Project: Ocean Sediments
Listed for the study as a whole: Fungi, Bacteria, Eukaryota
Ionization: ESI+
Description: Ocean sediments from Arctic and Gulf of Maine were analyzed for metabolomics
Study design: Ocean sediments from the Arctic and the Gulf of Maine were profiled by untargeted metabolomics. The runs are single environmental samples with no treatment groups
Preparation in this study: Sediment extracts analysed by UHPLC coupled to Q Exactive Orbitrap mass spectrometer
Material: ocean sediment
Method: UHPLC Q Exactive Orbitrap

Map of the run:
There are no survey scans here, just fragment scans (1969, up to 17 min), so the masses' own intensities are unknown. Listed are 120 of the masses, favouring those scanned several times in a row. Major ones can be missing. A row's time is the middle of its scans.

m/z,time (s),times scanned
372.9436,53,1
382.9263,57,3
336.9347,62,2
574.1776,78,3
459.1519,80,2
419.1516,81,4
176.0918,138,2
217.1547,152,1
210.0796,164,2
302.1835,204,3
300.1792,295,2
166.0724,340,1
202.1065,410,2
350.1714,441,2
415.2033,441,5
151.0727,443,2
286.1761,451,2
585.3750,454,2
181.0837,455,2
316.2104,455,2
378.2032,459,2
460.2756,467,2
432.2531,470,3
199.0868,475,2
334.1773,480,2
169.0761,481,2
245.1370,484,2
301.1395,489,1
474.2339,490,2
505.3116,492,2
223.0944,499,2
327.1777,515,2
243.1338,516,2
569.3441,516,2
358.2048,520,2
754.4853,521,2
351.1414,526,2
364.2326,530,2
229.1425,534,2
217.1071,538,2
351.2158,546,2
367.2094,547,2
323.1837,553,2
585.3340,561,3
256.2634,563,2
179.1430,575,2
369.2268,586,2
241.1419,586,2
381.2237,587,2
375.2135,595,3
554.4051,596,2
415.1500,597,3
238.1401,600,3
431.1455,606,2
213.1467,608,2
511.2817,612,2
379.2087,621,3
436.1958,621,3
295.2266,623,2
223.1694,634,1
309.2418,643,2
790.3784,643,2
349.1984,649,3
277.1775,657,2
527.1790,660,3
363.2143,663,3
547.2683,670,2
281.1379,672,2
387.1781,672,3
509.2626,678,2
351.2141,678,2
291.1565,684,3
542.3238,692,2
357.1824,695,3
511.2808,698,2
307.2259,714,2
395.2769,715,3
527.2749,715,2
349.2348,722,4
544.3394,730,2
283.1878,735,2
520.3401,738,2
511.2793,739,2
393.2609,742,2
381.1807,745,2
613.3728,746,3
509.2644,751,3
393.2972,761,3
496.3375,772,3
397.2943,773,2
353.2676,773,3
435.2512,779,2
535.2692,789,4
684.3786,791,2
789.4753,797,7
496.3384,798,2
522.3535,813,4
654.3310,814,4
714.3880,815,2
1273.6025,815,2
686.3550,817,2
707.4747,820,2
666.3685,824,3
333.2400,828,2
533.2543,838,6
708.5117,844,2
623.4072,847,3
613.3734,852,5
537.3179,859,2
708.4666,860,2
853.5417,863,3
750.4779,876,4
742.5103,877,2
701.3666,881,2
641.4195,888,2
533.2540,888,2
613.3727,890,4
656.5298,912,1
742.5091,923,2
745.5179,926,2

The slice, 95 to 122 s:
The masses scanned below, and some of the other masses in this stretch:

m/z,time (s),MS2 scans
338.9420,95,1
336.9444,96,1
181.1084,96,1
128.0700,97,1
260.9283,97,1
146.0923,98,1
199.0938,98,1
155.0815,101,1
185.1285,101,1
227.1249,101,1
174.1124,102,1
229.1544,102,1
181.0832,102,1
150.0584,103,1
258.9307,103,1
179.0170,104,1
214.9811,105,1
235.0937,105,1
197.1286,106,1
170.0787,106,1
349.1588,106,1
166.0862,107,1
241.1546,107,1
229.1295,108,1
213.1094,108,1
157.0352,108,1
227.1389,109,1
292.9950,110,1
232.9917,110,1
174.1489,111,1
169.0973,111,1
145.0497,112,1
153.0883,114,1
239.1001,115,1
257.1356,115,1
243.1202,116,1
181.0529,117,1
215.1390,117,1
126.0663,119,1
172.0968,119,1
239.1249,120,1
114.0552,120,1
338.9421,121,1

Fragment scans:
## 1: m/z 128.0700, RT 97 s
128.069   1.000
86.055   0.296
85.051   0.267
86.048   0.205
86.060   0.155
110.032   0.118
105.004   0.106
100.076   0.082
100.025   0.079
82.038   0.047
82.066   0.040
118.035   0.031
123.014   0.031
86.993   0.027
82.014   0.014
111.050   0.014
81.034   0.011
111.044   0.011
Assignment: Mass differences fit CO to 100.076, C2H2O to 86.060, CH2O2 to 82.066. Small ions: 100.076 C5H10NO+, 86.060 C4H8NO+, 82.066 C5H8N+.

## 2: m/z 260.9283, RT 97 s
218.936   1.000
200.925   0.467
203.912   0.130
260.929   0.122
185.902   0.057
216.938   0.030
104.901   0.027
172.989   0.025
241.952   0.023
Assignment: Reads as inorganic or metal-containing ion. (p = 0.80)

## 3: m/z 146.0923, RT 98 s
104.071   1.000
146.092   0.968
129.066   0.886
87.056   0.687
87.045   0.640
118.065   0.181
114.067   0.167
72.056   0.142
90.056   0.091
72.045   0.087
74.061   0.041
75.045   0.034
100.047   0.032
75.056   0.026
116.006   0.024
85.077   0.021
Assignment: C5H12N3O2+; most likely C5H11N3O2 as [M+H]+. No structure assigned. (p = 0.98). Likely class: Carboxylic acids and derivatives.
Assigned peaks:
  72.045: C3H6NO+ loss of C2H6N2O
  87.045: C4H7O2+ loss of CH5N3
  87.056: C3H7N2O+ loss of C2H5NO
  90.056: C3H8NO2+ loss of C2H4N2
  104.071: C4H10NO2+ loss of CH2N2
  114.067: C4H8N3O+ loss of CH4O
  129.066: C5H9N2O2+ loss of NH3
  146.092: C5H12N3O2+ (precursor)

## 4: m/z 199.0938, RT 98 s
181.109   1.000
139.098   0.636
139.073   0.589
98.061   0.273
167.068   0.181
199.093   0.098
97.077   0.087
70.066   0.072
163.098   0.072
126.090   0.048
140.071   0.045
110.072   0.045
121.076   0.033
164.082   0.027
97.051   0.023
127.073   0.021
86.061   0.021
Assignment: Best ion formula, uncertain: C6H11N6O2+. A better scan would help confirm this.

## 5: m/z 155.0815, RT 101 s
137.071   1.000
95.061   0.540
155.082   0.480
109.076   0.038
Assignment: C7H11N2O2+; most likely C7H10N2O2 as [M+H]+. No structure assigned. (p = 1.00).
Assigned peaks:
  95.061: C5H7N2+ loss of C2H4O2
  137.071: C7H9N2O+ loss of H2O
  155.082: C7H11N2O2+ (precursor)

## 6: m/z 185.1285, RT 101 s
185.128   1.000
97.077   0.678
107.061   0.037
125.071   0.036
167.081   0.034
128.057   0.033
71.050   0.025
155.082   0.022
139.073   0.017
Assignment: The ion is C9H17N2O2+. (p = 0.95).
Assigned peaks:
  97.077: C5H9N2+ loss of C4H8O2
  107.061: C6H7N2+
  125.071: C6H9N2O+ loss of C3H8O
  185.128: C9H17N2O2+ (precursor)

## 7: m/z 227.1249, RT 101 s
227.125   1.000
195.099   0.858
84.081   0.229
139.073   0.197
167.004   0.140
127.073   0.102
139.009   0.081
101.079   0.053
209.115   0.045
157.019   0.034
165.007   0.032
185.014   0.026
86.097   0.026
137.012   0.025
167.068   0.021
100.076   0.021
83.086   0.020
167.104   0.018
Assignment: Mass differences fit CH4O to 195.099.

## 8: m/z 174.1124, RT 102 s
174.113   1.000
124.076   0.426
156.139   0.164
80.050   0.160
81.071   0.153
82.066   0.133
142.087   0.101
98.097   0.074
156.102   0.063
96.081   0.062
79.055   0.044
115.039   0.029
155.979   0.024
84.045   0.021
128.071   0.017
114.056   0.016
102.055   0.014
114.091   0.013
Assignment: C8H16NO3+; most likely C8H15NO3 as [M+H]+. No structure assigned. (p = 0.86).
Assigned peaks:
  79.055: C6H7+
  80.050: C5H6N+
  81.071: C6H9+ loss of C2H7NO3
  82.066: C5H8N+ loss of C3H8O3
  84.045: C4H6NO+ loss of C4H10O2
  96.081: C6H10N+ loss of C2H6O3
  98.097: C6H12N+ loss of C2H4O3
  115.039: C5H7O3+ loss of C3H9N
  124.076: C7H10NO+
  128.071: C6H10NO2+ loss of C2H6O
  142.087: C7H12NO2+ loss of CH4O
  156.102: C8H14NO2+ loss of H2O
  174.113: C8H16NO3+ (precursor)

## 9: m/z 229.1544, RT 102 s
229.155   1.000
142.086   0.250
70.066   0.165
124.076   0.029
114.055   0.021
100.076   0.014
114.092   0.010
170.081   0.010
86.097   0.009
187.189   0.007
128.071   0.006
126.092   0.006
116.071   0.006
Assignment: Tentatively Tmap, CC(C(=O)N1CCCC1C(=O)[O-])[N+](C)(C)C (C11H21N2O3, [M]+). (p = 0.69). Likely class: Carboxylic acids and derivatives.
Assigned peaks:
  70.066: C4H8N+
  100.076: C5H10NO+
  114.055: C5H8NO2+
  124.076: C7H10NO+
  142.086: C7H12NO2+ loss of C4H9NO
  229.155: C11H21N2O3+ (precursor)
Possible structures for C11H20N2O3 [M]+ (probability):
  Tmap, CC(C(=O)N1CCCC1C(=O)[O-])[N+](C)(C)C (0.69)
  something else (0.31)

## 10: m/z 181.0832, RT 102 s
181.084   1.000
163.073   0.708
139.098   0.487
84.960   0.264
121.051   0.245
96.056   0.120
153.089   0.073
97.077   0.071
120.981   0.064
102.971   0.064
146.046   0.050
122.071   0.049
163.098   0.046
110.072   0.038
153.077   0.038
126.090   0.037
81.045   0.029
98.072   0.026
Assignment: Best ion formula, uncertain: C6H9N6O+. (p = 0.67).
Assigned peaks:
  81.045: C4H5N2+
  96.056: C4H6N3+ loss of C2H3N3O
  110.072: C5H8N3+ loss of CHN3O
  121.051: C5H5N4+ loss of CH4N2O
  146.046: C6H4N5+ loss of H2O + NH3
  163.073: C6H7N6+ loss of H2O
  181.084: C6H9N6O+ (precursor)
Possible structures for C6H8N6O [M+H]+ (probability):
  (2,6-diamino-7H-purin-8-yl)methanol, Nc1nc(N)c2[nH]c(CO)nc2n1 (0.34)
  something else (0.66)

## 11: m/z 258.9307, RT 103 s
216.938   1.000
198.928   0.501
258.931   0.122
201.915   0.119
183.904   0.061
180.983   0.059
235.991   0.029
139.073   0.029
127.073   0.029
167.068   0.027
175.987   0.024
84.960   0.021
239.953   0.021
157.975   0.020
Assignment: Reads as inorganic or metal-containing ion. (p = 0.80)

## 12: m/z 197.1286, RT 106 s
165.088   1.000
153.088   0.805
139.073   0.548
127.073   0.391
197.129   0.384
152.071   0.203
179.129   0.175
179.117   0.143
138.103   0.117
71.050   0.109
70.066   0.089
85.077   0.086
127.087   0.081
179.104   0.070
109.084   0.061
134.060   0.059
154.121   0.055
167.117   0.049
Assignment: Best ion formula, uncertain: C10H17N2O2+. Some main peaks are unassigned, so the spectrum may be mixed.

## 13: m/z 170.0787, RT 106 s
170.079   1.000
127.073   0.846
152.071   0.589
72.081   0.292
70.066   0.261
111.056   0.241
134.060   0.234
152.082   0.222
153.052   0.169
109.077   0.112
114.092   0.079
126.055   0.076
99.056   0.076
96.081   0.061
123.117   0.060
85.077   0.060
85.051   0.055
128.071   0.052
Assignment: The ion is C4H8N7O+. A better scan would help confirm this.

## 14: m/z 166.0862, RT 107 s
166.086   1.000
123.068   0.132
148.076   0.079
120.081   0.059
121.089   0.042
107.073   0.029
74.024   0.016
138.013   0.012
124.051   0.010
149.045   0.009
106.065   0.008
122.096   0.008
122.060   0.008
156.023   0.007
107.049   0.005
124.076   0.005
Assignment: C9H12NO2+; most likely C9H11NO2 as [M+H]+. No structure assigned. (p = 0.81).
Assigned peaks:
  74.024: C2H4NO2+ loss of C7H8
  106.065: C7H8N+ loss of C2H4O2
  107.073: C7H9N+•
  120.081: C8H10N+ loss of CH2O2
  121.089: C8H11N+•
  122.060: C7H8NO+ loss of C2H4O
  122.096: C8H12N+ loss of CO2
  123.068: C7H9NO+•
  148.076: C9H10NO+ loss of H2O
  166.086: C9H12NO2+ (precursor)

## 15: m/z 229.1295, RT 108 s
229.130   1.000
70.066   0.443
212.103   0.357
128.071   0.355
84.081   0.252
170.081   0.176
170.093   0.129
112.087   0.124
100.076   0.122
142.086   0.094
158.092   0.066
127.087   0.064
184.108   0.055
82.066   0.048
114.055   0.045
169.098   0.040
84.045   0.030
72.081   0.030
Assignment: C9H17N4O3+; most likely C9H16N4O3 as [M+H]+. No structure assigned. (p = 0.77). Likely class: Carboxylic acids and derivatives.
Assigned peaks:
  70.066: C4H8N+
  72.081: C4H10N+
  82.066: C5H8N+
  84.045: C4H6NO+
  84.081: C5H10N+
  100.076: C5H10NO+
  112.087: C5H10N3+
  114.055: C5H8NO2+
  127.087: C6H11N2O+
  128.071: C6H10NO2+
  142.086: C7H12NO2+ loss of C2H5N3O
  158.092: C6H12N3O2+ loss of C3H5NO
  169.098: C8H13N2O2+ loss of CH4N2O
  170.081: C8H12NO3+ loss of CH5N3
  170.093: C7H12N3O2+ loss of C2H5NO
  184.108: C8H14N3O2+ loss of CH3NO
  212.103: C9H14N3O3+ loss of NH3
  229.130: C9H17N4O3+ (precursor)

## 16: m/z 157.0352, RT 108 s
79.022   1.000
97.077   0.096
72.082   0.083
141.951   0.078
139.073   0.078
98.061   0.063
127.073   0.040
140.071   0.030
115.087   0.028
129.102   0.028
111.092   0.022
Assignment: The ion at 79.022 would be the monomer if this is a proton-bound dimer.

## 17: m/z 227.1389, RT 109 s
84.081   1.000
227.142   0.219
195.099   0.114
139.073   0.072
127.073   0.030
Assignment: C11H19N2O3+; most likely C11H18N2O3 as [M+H]+. No structure assigned. (p = 0.98). Likely class: Carboxylic acids and derivatives.
Assigned peaks:
  84.081: C5H10N+
  227.142: C11H19N2O3+ (precursor)
Possible structures for C11H18N2O3 [M+H]+ (probability):
  CN1CCCC1C(=O)N1CCCC1C(=O)O (in silico) (0.17)
  CN1CCCC1C(=O)C1(C(=O)O)CCCN1 (0.03)
  something else (0.80)

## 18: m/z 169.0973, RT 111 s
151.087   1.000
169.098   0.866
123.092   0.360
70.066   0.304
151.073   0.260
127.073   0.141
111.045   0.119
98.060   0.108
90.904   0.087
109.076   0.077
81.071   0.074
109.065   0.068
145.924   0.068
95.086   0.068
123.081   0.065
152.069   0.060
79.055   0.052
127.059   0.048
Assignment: C8H13N2O2+; most likely C8H12N2O2 as [M+H]+. No structure assigned. (p = 0.79).
Assigned peaks:
  70.066: C4H8N+ loss of C4H5NO2
  79.055: C6H7+ loss of C2H6N2O2
  81.071: C6H9+ loss of C2H4N2O2
  95.086: C7H11+ loss of CH2N2O2
  98.060: C5H8NO+ loss of C3H5NO
  109.065: C7H9O+ loss of CH4N2O
  109.076: C6H9N2+ loss of C2H4O2
  111.045: C6H7O2+ loss of C2H6N2
  123.092: C7H11N2+ loss of CH2O2
  151.087: C8H11N2O+ loss of H2O
  169.098: C8H13N2O2+ (precursor)

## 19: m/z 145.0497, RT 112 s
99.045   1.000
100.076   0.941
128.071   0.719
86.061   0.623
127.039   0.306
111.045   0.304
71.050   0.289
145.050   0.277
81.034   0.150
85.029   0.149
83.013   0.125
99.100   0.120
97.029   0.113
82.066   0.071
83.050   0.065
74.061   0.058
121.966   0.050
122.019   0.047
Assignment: The ion is C6H9O4+.

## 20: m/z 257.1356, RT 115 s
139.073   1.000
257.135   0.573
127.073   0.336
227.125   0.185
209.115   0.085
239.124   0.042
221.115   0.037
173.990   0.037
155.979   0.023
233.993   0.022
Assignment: Best ion formula, uncertain: C9H17N6O3+. (p = 0.64).
Assigned peaks:
  209.115: C8H13N6O+ loss of CH4O2
  227.125: C8H15N6O2+ loss of CH2O
  257.135: C9H17N6O3+ (precursor)

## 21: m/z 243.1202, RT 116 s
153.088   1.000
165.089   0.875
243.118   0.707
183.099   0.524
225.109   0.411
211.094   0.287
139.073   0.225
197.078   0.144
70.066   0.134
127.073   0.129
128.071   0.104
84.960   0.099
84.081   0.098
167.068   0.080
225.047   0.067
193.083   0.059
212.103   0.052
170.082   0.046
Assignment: Mass differences fit CH4O to 211.094, C2H6O to 197.078, C2H4O2 to 183.099.

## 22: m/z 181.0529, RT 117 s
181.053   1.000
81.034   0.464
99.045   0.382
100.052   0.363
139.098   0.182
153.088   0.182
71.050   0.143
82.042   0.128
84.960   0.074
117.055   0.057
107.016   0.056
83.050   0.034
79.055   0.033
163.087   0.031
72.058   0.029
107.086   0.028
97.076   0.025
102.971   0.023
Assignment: Best ion formula, uncertain: C6H13O4S+. The call may need more than this one scan. (p = 0.79).
Assigned peaks:
  71.050: C4H7O+
  79.055: C6H7+
  81.034: C5H5O+
  83.050: C5H7O+
  99.045: C5H7O2+
  107.016: C3H7O2S+ loss of C3H6O2
  117.055: C5H9O3+ loss of CH4OS
  181.053: C6H13O4S+ (precursor)
Possible structures for C6H14O5S [M+H-H2O]+ (probability):
  C[S+]([O-])CC(O)C(O)C(O)CO (in silico) (0.12)
  something else (0.88)

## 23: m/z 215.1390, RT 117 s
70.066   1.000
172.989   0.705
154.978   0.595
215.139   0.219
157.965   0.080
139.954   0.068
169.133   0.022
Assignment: C10H19N2O3+; most likely C10H18N2O3 as [M+H]+. No structure assigned. Some main peaks are unassigned, so the spectrum may be mixed.

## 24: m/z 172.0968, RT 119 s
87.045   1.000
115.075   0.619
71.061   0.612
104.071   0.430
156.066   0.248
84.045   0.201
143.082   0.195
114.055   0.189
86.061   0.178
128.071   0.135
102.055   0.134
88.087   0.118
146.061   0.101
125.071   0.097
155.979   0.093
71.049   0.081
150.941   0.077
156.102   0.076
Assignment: C8H14NO3+; most likely C8H13NO3 as [M+H]+. No structure assigned. (p = 0.87).
Assigned peaks:
  71.049: C4H7O+
  84.045: C4H6NO+ loss of C4H8O2
  86.061: C4H8NO+ loss of C4H6O2
  87.045: C4H7O2+ loss of C4H7NO
  102.055: C4H8NO2+ loss of C4H6O
  104.071: C4H10NO2+ loss of C4H4O
  114.055: C5H8NO2+ loss of C3H6O
  115.075: C6H11O2+ loss of C2H3NO
  128.071: C6H10NO2+ loss of C2H4O
  156.066: C7H10NO3+ loss of CH4

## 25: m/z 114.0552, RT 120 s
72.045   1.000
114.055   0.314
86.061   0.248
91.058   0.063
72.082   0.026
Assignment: C5H8NO2+; most likely C5H7NO2 as [M+H]+. No structure assigned. (p = 0.87).
Assigned peaks:
  72.045: C3H6NO+ loss of C2H2O
  86.061: C4H8NO+ loss of CO
  114.055: C5H8NO2+ (precursor)

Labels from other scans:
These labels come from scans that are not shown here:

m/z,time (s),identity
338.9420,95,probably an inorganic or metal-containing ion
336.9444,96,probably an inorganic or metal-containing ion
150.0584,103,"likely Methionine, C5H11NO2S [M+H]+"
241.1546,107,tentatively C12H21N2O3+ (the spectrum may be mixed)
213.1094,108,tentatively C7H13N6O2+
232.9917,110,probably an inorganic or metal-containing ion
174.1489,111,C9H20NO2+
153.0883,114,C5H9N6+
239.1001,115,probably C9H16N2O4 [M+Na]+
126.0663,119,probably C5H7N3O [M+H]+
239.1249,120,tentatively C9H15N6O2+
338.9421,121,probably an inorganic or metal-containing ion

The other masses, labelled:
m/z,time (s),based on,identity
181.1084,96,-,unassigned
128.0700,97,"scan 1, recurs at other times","unassigned (perhaps background, or a peak's tail)"
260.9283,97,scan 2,probably an inorganic or metal-containing ion
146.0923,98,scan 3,probably C5H11N3O2 [M+H]+
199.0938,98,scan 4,tentatively C6H11N6O2+
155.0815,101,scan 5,probably C7H10N2O2 [M+H]+
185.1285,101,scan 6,C9H17N2O2+
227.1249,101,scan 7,unassigned
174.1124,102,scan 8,probably C8H15NO3 [M+H]+
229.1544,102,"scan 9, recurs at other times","tentatively Tmap, C11H21N2O3 [M]+ (perhaps background, or a peak's tail)"
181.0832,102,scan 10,tentatively C6H9N6O+
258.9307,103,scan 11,probably an inorganic or metal-containing ion
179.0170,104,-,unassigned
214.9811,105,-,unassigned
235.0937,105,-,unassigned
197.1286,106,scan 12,tentatively C10H17N2O2+ (the spectrum may be mixed)
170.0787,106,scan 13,probably C4H8N7O+
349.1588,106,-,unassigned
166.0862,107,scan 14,probably C9H11NO2 [M+H]+
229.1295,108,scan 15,probably C9H16N4O3 [M+H]+
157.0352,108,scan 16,unassigned
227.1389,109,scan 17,probably C11H18N2O3 [M+H]+
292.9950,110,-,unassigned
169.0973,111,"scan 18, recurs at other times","probably C8H12N2O2 [M+H]+ (perhaps background, or a peak's tail)"
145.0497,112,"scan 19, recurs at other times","probably C6H9O4+ (perhaps background, or a peak's tail)"
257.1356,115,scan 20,tentatively C9H17N6O3+
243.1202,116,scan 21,unassigned
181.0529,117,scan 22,tentatively C6H13O4S+
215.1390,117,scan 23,probably C10H18N2O3 [M+H]+ (the spectrum may be mixed)
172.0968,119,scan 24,probably C8H13NO3 [M+H]+
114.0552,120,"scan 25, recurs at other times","probably C5H7NO2 [M+H]+ (perhaps background, or a peak's tail)"